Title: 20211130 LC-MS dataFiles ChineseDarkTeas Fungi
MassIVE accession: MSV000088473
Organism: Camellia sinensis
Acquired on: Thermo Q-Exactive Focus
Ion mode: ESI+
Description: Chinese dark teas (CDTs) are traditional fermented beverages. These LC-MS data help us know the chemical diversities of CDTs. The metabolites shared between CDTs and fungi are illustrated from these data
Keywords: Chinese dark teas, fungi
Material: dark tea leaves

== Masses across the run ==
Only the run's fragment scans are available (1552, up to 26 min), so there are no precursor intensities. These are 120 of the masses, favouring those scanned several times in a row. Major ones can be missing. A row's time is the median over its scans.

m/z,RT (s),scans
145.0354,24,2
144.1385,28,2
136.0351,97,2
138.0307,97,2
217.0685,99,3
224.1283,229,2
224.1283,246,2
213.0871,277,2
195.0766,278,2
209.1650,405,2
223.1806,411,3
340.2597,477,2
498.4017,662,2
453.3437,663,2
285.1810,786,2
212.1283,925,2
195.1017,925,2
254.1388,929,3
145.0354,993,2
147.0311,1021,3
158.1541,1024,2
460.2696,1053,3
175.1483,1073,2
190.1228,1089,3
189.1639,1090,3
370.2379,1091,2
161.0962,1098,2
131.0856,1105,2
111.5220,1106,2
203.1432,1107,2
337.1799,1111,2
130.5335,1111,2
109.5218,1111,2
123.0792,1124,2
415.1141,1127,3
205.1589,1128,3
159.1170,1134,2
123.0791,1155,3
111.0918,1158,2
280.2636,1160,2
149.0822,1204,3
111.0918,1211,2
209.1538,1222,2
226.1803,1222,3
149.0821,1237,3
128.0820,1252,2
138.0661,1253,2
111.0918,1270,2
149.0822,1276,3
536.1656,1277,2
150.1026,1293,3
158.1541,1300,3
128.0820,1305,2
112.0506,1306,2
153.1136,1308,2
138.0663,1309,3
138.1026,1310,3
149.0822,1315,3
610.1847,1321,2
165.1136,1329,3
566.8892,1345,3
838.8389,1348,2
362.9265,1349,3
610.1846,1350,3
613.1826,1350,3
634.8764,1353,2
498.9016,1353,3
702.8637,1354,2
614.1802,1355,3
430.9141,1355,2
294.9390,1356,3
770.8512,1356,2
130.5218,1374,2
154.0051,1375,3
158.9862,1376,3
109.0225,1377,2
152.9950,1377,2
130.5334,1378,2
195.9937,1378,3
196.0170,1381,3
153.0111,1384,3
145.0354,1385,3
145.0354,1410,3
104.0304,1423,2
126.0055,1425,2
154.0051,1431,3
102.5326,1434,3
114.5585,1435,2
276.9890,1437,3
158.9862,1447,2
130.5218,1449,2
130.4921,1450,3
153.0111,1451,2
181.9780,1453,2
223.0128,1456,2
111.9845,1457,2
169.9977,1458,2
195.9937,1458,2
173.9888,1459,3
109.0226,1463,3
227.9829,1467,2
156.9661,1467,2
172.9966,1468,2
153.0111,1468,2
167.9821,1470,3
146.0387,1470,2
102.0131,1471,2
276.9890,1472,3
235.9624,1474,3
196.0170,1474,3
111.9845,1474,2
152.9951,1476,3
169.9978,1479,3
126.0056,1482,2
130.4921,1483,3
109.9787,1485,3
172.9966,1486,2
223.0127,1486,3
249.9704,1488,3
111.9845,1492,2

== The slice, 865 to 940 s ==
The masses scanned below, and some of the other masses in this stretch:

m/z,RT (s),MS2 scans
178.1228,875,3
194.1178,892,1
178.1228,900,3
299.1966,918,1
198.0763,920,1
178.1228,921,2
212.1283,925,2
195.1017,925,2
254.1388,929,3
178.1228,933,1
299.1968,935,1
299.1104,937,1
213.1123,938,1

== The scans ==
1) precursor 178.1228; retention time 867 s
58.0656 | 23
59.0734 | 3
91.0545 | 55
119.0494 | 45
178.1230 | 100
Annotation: Ion formula C11H16NO+; adduct and structure open. Estimated probability 1.00.
Annotated peaks:
178.1230 precursor
119.0494 C8H7O+ loss of C3H9N
91.0545 C7H7+ loss of C4H9NO
58.0656 C3H8N+ loss of C8H8O
Ranked candidates for C11H16NO [M]+:
(3-formylphenyl)methyl-trimethylazanium, C[N+](C)(C)Cc1cccc(C=O)c1 0.34
(2-formylphenyl)methyl-trimethylazanium, C[N+](C)(C)Cc1ccccc1C=O 0.27
trimethyl(phenacyl)azanium, C[N+](C)(C)CC(=O)c1ccccc1 0.16
(4-formylphenyl)methyl-trimethylazanium, C[N+](C)(C)Cc1ccc(C=O)cc1 0.04
none of these 0.19

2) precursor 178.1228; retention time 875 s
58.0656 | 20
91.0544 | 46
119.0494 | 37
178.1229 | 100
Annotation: Ion formula C11H16NO+; adduct and structure open. Estimated probability 1.00.
Annotated peaks:
178.1229 precursor
119.0494 C8H7O+ loss of C3H9N
91.0544 C7H7+ loss of C4H9NO
58.0656 C3H8N+ loss of C8H8O
Ranked candidates for C11H16NO [M]+:
(3-formylphenyl)methyl-trimethylazanium, C[N+](C)(C)Cc1cccc(C=O)c1 0.34
(2-formylphenyl)methyl-trimethylazanium, C[N+](C)(C)Cc1ccccc1C=O 0.27
trimethyl(phenacyl)azanium, C[N+](C)(C)CC(=O)c1ccccc1 0.16
(4-formylphenyl)methyl-trimethylazanium, C[N+](C)(C)Cc1ccc(C=O)cc1 0.04
none of these 0.19

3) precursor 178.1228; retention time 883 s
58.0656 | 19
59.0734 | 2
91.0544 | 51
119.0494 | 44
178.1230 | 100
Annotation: Ion formula C11H16NO+; adduct and structure open. Estimated probability 1.00.
Annotated peaks:
178.1230 precursor
119.0494 C8H7O+ loss of C3H9N
91.0544 C7H7+ loss of C4H9NO
58.0656 C3H8N+ loss of C8H8O
Ranked candidates for C11H16NO [M]+:
(3-formylphenyl)methyl-trimethylazanium, C[N+](C)(C)Cc1cccc(C=O)c1 0.34
(2-formylphenyl)methyl-trimethylazanium, C[N+](C)(C)Cc1ccccc1C=O 0.27
trimethyl(phenacyl)azanium, C[N+](C)(C)CC(=O)c1ccccc1 0.16
(4-formylphenyl)methyl-trimethylazanium, C[N+](C)(C)Cc1ccc(C=O)cc1 0.04
none of these 0.19

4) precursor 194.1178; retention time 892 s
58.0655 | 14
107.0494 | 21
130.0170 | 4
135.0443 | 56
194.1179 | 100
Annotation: C11H16NO2+; most likely C11H16NO2 as [M]+. No structure assigned. Estimated probability 0.87.
Annotated peaks:
194.1179 precursor
135.0443 C8H7O2+ loss of C3H9N
107.0494 C7H7O+ loss of C4H9NO
58.0655 C3H8N+ loss of C8H8O2
Ranked candidates for C11H16NO2 [M]+:
(4-carboxyphenyl)methyl-trimethylazanium, C[N+](C)(C)Cc1ccc(C(=O)O)cc1 0.52
(3-carboxyphenyl)methyl-trimethylazanium, C[N+](C)(C)Cc1cccc(C(=O)O)c1 0.06
none of these 0.42

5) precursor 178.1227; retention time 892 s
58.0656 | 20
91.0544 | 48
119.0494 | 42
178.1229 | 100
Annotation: Ion formula C11H16NO+; adduct and structure open. Estimated probability 1.00.
Annotated peaks:
178.1229 precursor
119.0494 C8H7O+ loss of C3H9N
91.0544 C7H7+ loss of C4H9NO
58.0656 C3H8N+ loss of C8H8O
Ranked candidates for C11H16NO [M]+:
(3-formylphenyl)methyl-trimethylazanium, C[N+](C)(C)Cc1cccc(C=O)c1 0.34
(2-formylphenyl)methyl-trimethylazanium, C[N+](C)(C)Cc1ccccc1C=O 0.27
trimethyl(phenacyl)azanium, C[N+](C)(C)CC(=O)c1ccccc1 0.16
(4-formylphenyl)methyl-trimethylazanium, C[N+](C)(C)Cc1ccc(C=O)cc1 0.04
none of these 0.19

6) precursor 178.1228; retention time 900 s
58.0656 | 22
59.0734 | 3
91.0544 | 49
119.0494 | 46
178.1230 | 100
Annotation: Ion formula C11H16NO+; adduct and structure open. Estimated probability 1.00. Class: Benzene and substituted derivatives.
Annotated peaks:
178.1230 precursor
119.0494 C8H7O+ loss of C3H9N
91.0544 C7H7+ loss of C4H9NO
58.0656 C3H8N+ loss of C8H8O
Ranked candidates for C11H16NO [M]+:
(3-formylphenyl)methyl-trimethylazanium, C[N+](C)(C)Cc1cccc(C=O)c1 0.34
(2-formylphenyl)methyl-trimethylazanium, C[N+](C)(C)Cc1ccccc1C=O 0.27
trimethyl(phenacyl)azanium, C[N+](C)(C)CC(=O)c1ccccc1 0.16
(4-formylphenyl)methyl-trimethylazanium, C[N+](C)(C)Cc1ccc(C=O)cc1 0.04
none of these 0.19

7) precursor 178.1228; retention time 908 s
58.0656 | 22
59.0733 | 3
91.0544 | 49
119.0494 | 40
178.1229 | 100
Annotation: Ion formula C11H16NO+; adduct and structure open. Estimated probability 1.00. Class: Benzene and substituted derivatives.
Annotated peaks:
178.1229 precursor
119.0494 C8H7O+ loss of C3H9N
91.0544 C7H7+ loss of C4H9NO
58.0656 C3H8N+ loss of C8H8O
Ranked candidates for C11H16NO [M]+:
(3-formylphenyl)methyl-trimethylazanium, C[N+](C)(C)Cc1cccc(C=O)c1 0.34
(2-formylphenyl)methyl-trimethylazanium, C[N+](C)(C)Cc1ccccc1C=O 0.27
trimethyl(phenacyl)azanium, C[N+](C)(C)CC(=O)c1ccccc1 0.16
(4-formylphenyl)methyl-trimethylazanium, C[N+](C)(C)Cc1ccc(C=O)cc1 0.04
none of these 0.19

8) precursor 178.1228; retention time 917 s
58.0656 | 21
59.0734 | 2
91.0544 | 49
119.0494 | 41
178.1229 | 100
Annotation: Ion formula C11H16NO+; adduct and structure open. Estimated probability 1.00.
Annotated peaks:
178.1229 precursor
119.0494 C8H7O+ loss of C3H9N
91.0544 C7H7+ loss of C4H9NO
58.0656 C3H8N+ loss of C8H8O
Ranked candidates for C11H16NO [M]+:
(3-formylphenyl)methyl-trimethylazanium, C[N+](C)(C)Cc1cccc(C=O)c1 0.34
(2-formylphenyl)methyl-trimethylazanium, C[N+](C)(C)Cc1ccccc1C=O 0.27
trimethyl(phenacyl)azanium, C[N+](C)(C)CC(=O)c1ccccc1 0.16
(4-formylphenyl)methyl-trimethylazanium, C[N+](C)(C)Cc1ccc(C=O)cc1 0.04
none of these 0.19

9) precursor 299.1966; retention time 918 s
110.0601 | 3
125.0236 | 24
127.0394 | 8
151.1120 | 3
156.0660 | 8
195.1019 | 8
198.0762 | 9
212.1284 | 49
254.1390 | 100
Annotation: Best ion formula, uncertain: C15H27N2O4+. Estimated probability 0.51.
Annotated peaks:
254.1390 C13H20NO4+ loss of C2H7N
212.1284 C11H18NO3+ loss of C4H9NO
198.0762 C9H12NO4+ loss of C6H15N
195.1019 C11H15O3+ loss of C4H12N2O
156.0660 C7H10NO3+ loss of C8H17NO
127.0394 C6H7O3+ loss of C9H20N2O
125.0236 C6H5O3+ loss of C9H22N2O

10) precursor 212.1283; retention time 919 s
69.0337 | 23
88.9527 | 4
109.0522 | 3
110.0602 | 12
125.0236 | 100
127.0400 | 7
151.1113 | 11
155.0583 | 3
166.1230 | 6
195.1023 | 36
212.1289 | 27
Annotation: Ion formula C11H18NO3+; adduct and structure open. Estimated probability 1.00. Class: Pyrans.
Annotated peaks:
212.1289 precursor
195.1023 C11H15O3+ loss of NH3
166.1230 C10H16NO+ loss of CH2O2
151.1113 C10H15O+ loss of CH3NO2
127.0400 C6H7O3+ loss of C5H11N
125.0236 C6H5O3+ loss of C5H13N
110.0602 C6H8NO+ loss of C5H10O2
69.0337 C4H5O+ loss of C7H13NO2

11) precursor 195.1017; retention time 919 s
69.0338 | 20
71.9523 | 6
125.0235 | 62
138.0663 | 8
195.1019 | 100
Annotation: Ion formula C11H15O3+; adduct and structure open. Estimated probability 1.00.
Annotated peaks:
195.1019 precursor
125.0235 C6H5O3+ loss of C5H10
69.0338 C4H5O+ loss of C7H10O2

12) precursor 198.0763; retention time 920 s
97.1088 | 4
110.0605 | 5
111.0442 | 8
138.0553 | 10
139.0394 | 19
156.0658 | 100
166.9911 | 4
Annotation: Ion formula C9H12NO4+; adduct and structure open. Estimated probability 1.00.
Annotated peaks:
156.0658 C7H10NO3+ loss of C2H2O
139.0394 C7H7O3+ loss of C2H5NO
138.0553 C7H8NO2+ loss of C2H4O2
111.0442 C6H7O2+ loss of C3H5NO2
110.0605 C6H8NO+ loss of C3H4O3

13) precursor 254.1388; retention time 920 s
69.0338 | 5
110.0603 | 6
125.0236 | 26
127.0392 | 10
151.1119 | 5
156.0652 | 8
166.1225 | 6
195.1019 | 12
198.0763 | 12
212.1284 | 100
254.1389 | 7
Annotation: N-[1-(4-methoxy-6-oxopyran-2-yl)-2-methylbutyl]acetamide, C13H19NO4, [M+H]+, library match (level 2). SMILES CCC(C)C(NC(C)=O)c1cc(OC)cc(=O)o1.
Annotated peaks:
254.1389 precursor
212.1284 C11H18NO3+ loss of C2H2O
198.0763 C9H12NO4+ loss of C4H8
195.1019 C11H15O3+ loss of C2H5NO
166.1225 C10H16NO+ loss of C3H4O3
156.0652 C7H10NO3+ loss of C6H10O
151.1119 C10H15O+ loss of C3H5NO3
127.0392 C6H7O3+ loss of C7H13NO
125.0236 C6H5O3+ loss of C7H15NO
110.0603 C6H8NO+ loss of C7H12O3
69.0338 C4H5O+ loss of C9H15NO3

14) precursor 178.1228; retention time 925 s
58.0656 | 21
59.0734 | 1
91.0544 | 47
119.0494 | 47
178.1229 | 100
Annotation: Ion formula C11H16NO+; adduct and structure open. Estimated probability 1.00.
Annotated peaks:
178.1229 precursor
119.0494 C8H7O+ loss of C3H9N
91.0544 C7H7+ loss of C4H9NO
58.0656 C3H8N+ loss of C8H8O
Ranked candidates for C11H16NO [M]+:
(3-formylphenyl)methyl-trimethylazanium, C[N+](C)(C)Cc1cccc(C=O)c1 0.34
(2-formylphenyl)methyl-trimethylazanium, C[N+](C)(C)Cc1ccccc1C=O 0.27
trimethyl(phenacyl)azanium, C[N+](C)(C)CC(=O)c1ccccc1 0.16
(4-formylphenyl)methyl-trimethylazanium, C[N+](C)(C)Cc1ccc(C=O)cc1 0.04
none of these 0.19

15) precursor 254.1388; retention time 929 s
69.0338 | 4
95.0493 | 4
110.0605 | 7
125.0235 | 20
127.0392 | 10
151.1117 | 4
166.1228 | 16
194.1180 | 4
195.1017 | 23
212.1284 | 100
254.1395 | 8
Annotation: Putatively N-[1-(4-methoxy-6-oxopyran-2-yl)-2-methylbutyl]acetamide (C13H19NO4, [M+H]+): CCC(C)C(NC(C)=O)c1cc(OC)cc(=O)o1.
Annotated peaks:
254.1395 precursor
212.1284 C11H18NO3+ loss of C2H2O
195.1017 C11H15O3+ loss of C2H5NO
194.1180 C11H16NO2+ loss of C2H4O2
166.1228 C10H16NO+ loss of C3H4O3
151.1117 C10H15O+ loss of C3H5NO3
127.0392 C6H7O3+ loss of C7H13NO
125.0235 C6H5O3+ loss of C7H15NO
110.0605 C6H8NO+ loss of C7H12O3
95.0493 C6H7O+ loss of C7H13NO3
69.0338 C4H5O+ loss of C9H15NO3

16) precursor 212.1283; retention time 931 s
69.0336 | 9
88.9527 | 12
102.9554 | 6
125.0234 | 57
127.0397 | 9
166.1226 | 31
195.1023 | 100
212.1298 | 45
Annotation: Ion formula C11H18NO3+; adduct and structure open. Estimated probability 1.00.
Annotated peaks:
212.1298 precursor
195.1023 C11H15O3+ loss of NH3
166.1226 C10H16NO+ loss of CH2O2
127.0397 C6H7O3+ loss of C5H11N
125.0234 C6H5O3+ loss of C5H13N
69.0336 C4H5O+ loss of C7H13NO2

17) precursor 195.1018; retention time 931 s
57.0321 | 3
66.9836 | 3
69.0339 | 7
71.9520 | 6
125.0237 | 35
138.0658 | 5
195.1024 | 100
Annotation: Ion formula C11H15O3+; adduct and structure open. Estimated probability 1.00.
Annotated peaks:
195.1024 precursor
125.0237 C6H5O3+ loss of C5H10
69.0339 C4H5O+ loss of C7H10O2

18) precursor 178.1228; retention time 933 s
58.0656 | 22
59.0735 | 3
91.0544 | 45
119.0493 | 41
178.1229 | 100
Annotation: Ion formula C11H16NO+; adduct and structure open. Estimated probability 1.00.
Annotated peaks:
178.1229 precursor
119.0493 C8H7O+ loss of C3H9N
91.0544 C7H7+ loss of C4H9NO
58.0656 C3H8N+ loss of C8H8O
Ranked candidates for C11H16NO [M]+:
(3-formylphenyl)methyl-trimethylazanium, C[N+](C)(C)Cc1cccc(C=O)c1 0.34
(2-formylphenyl)methyl-trimethylazanium, C[N+](C)(C)Cc1ccccc1C=O 0.27
trimethyl(phenacyl)azanium, C[N+](C)(C)CC(=O)c1ccccc1 0.16
(4-formylphenyl)methyl-trimethylazanium, C[N+](C)(C)Cc1ccc(C=O)cc1 0.04
none of these 0.19

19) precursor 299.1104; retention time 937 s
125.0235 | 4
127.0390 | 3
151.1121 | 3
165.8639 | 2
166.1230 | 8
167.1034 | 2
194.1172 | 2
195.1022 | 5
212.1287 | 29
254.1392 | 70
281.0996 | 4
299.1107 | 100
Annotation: Unassigned.

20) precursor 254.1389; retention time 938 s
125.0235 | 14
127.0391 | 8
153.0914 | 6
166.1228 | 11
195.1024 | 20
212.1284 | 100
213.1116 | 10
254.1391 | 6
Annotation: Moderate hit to N-[1-(4-methoxy-6-oxopyran-2-yl)-2-methylbutyl]acetamide, CCC(C)C(NC(C)=O)c1cc(OC)cc(=O)o1; C13H19NO4 as [M+H]+. The formula is firmer than the structure.
Annotated peaks:
254.1391 precursor
212.1284 C11H18NO3+ loss of C2H2O
195.1024 C11H15O3+ loss of C2H5NO
166.1228 C10H16NO+ loss of C3H4O3
127.0391 C6H7O3+ loss of C7H13NO
125.0235 C6H5O3+ loss of C7H15NO

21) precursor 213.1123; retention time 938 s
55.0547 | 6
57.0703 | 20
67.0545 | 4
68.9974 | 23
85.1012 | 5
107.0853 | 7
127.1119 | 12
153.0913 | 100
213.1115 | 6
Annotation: Ion formula C11H17O4+; adduct and structure open. Estimated probability 0.97.
Annotated peaks:
213.1115 precursor
153.0913 C9H13O2+ loss of C2H4O2
127.1119 C8H15O+ loss of C3H2O3
107.0853 C8H11+ loss of C3H6O4
85.1012 C6H13+ loss of C5H4O4
68.9974 C3HO2+ loss of C8H16O2
57.0703 C4H9+ loss of C7H8O4
55.0547 C4H7+ loss of C7H10O4

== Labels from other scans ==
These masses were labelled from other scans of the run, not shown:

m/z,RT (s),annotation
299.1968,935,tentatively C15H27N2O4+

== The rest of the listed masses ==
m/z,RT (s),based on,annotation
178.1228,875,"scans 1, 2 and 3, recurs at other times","C11H16NO+ (perhaps background, or a peak's tail)"
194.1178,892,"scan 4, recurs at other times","probably C11H16NO2 [M]+ (perhaps background, or a peak's tail)"
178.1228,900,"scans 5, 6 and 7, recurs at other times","C11H16NO+ (perhaps background, or a peak's tail)"
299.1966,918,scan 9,tentatively C15H27N2O4+
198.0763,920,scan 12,C9H12NO4+
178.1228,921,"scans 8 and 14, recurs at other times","C11H16NO+ (perhaps background, or a peak's tail)"
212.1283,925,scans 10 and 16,C11H18NO3+
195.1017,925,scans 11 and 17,C11H15O3+
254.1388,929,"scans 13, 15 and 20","putatively N-[1-(4-methoxy-6-oxopyran-2-yl)-2-methylbutyl]acetamide, C13H19NO4 [M+H]+"
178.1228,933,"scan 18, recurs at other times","C11H16NO+ (perhaps background, or a peak's tail)"
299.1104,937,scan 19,unknown
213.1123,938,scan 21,C11H17O4+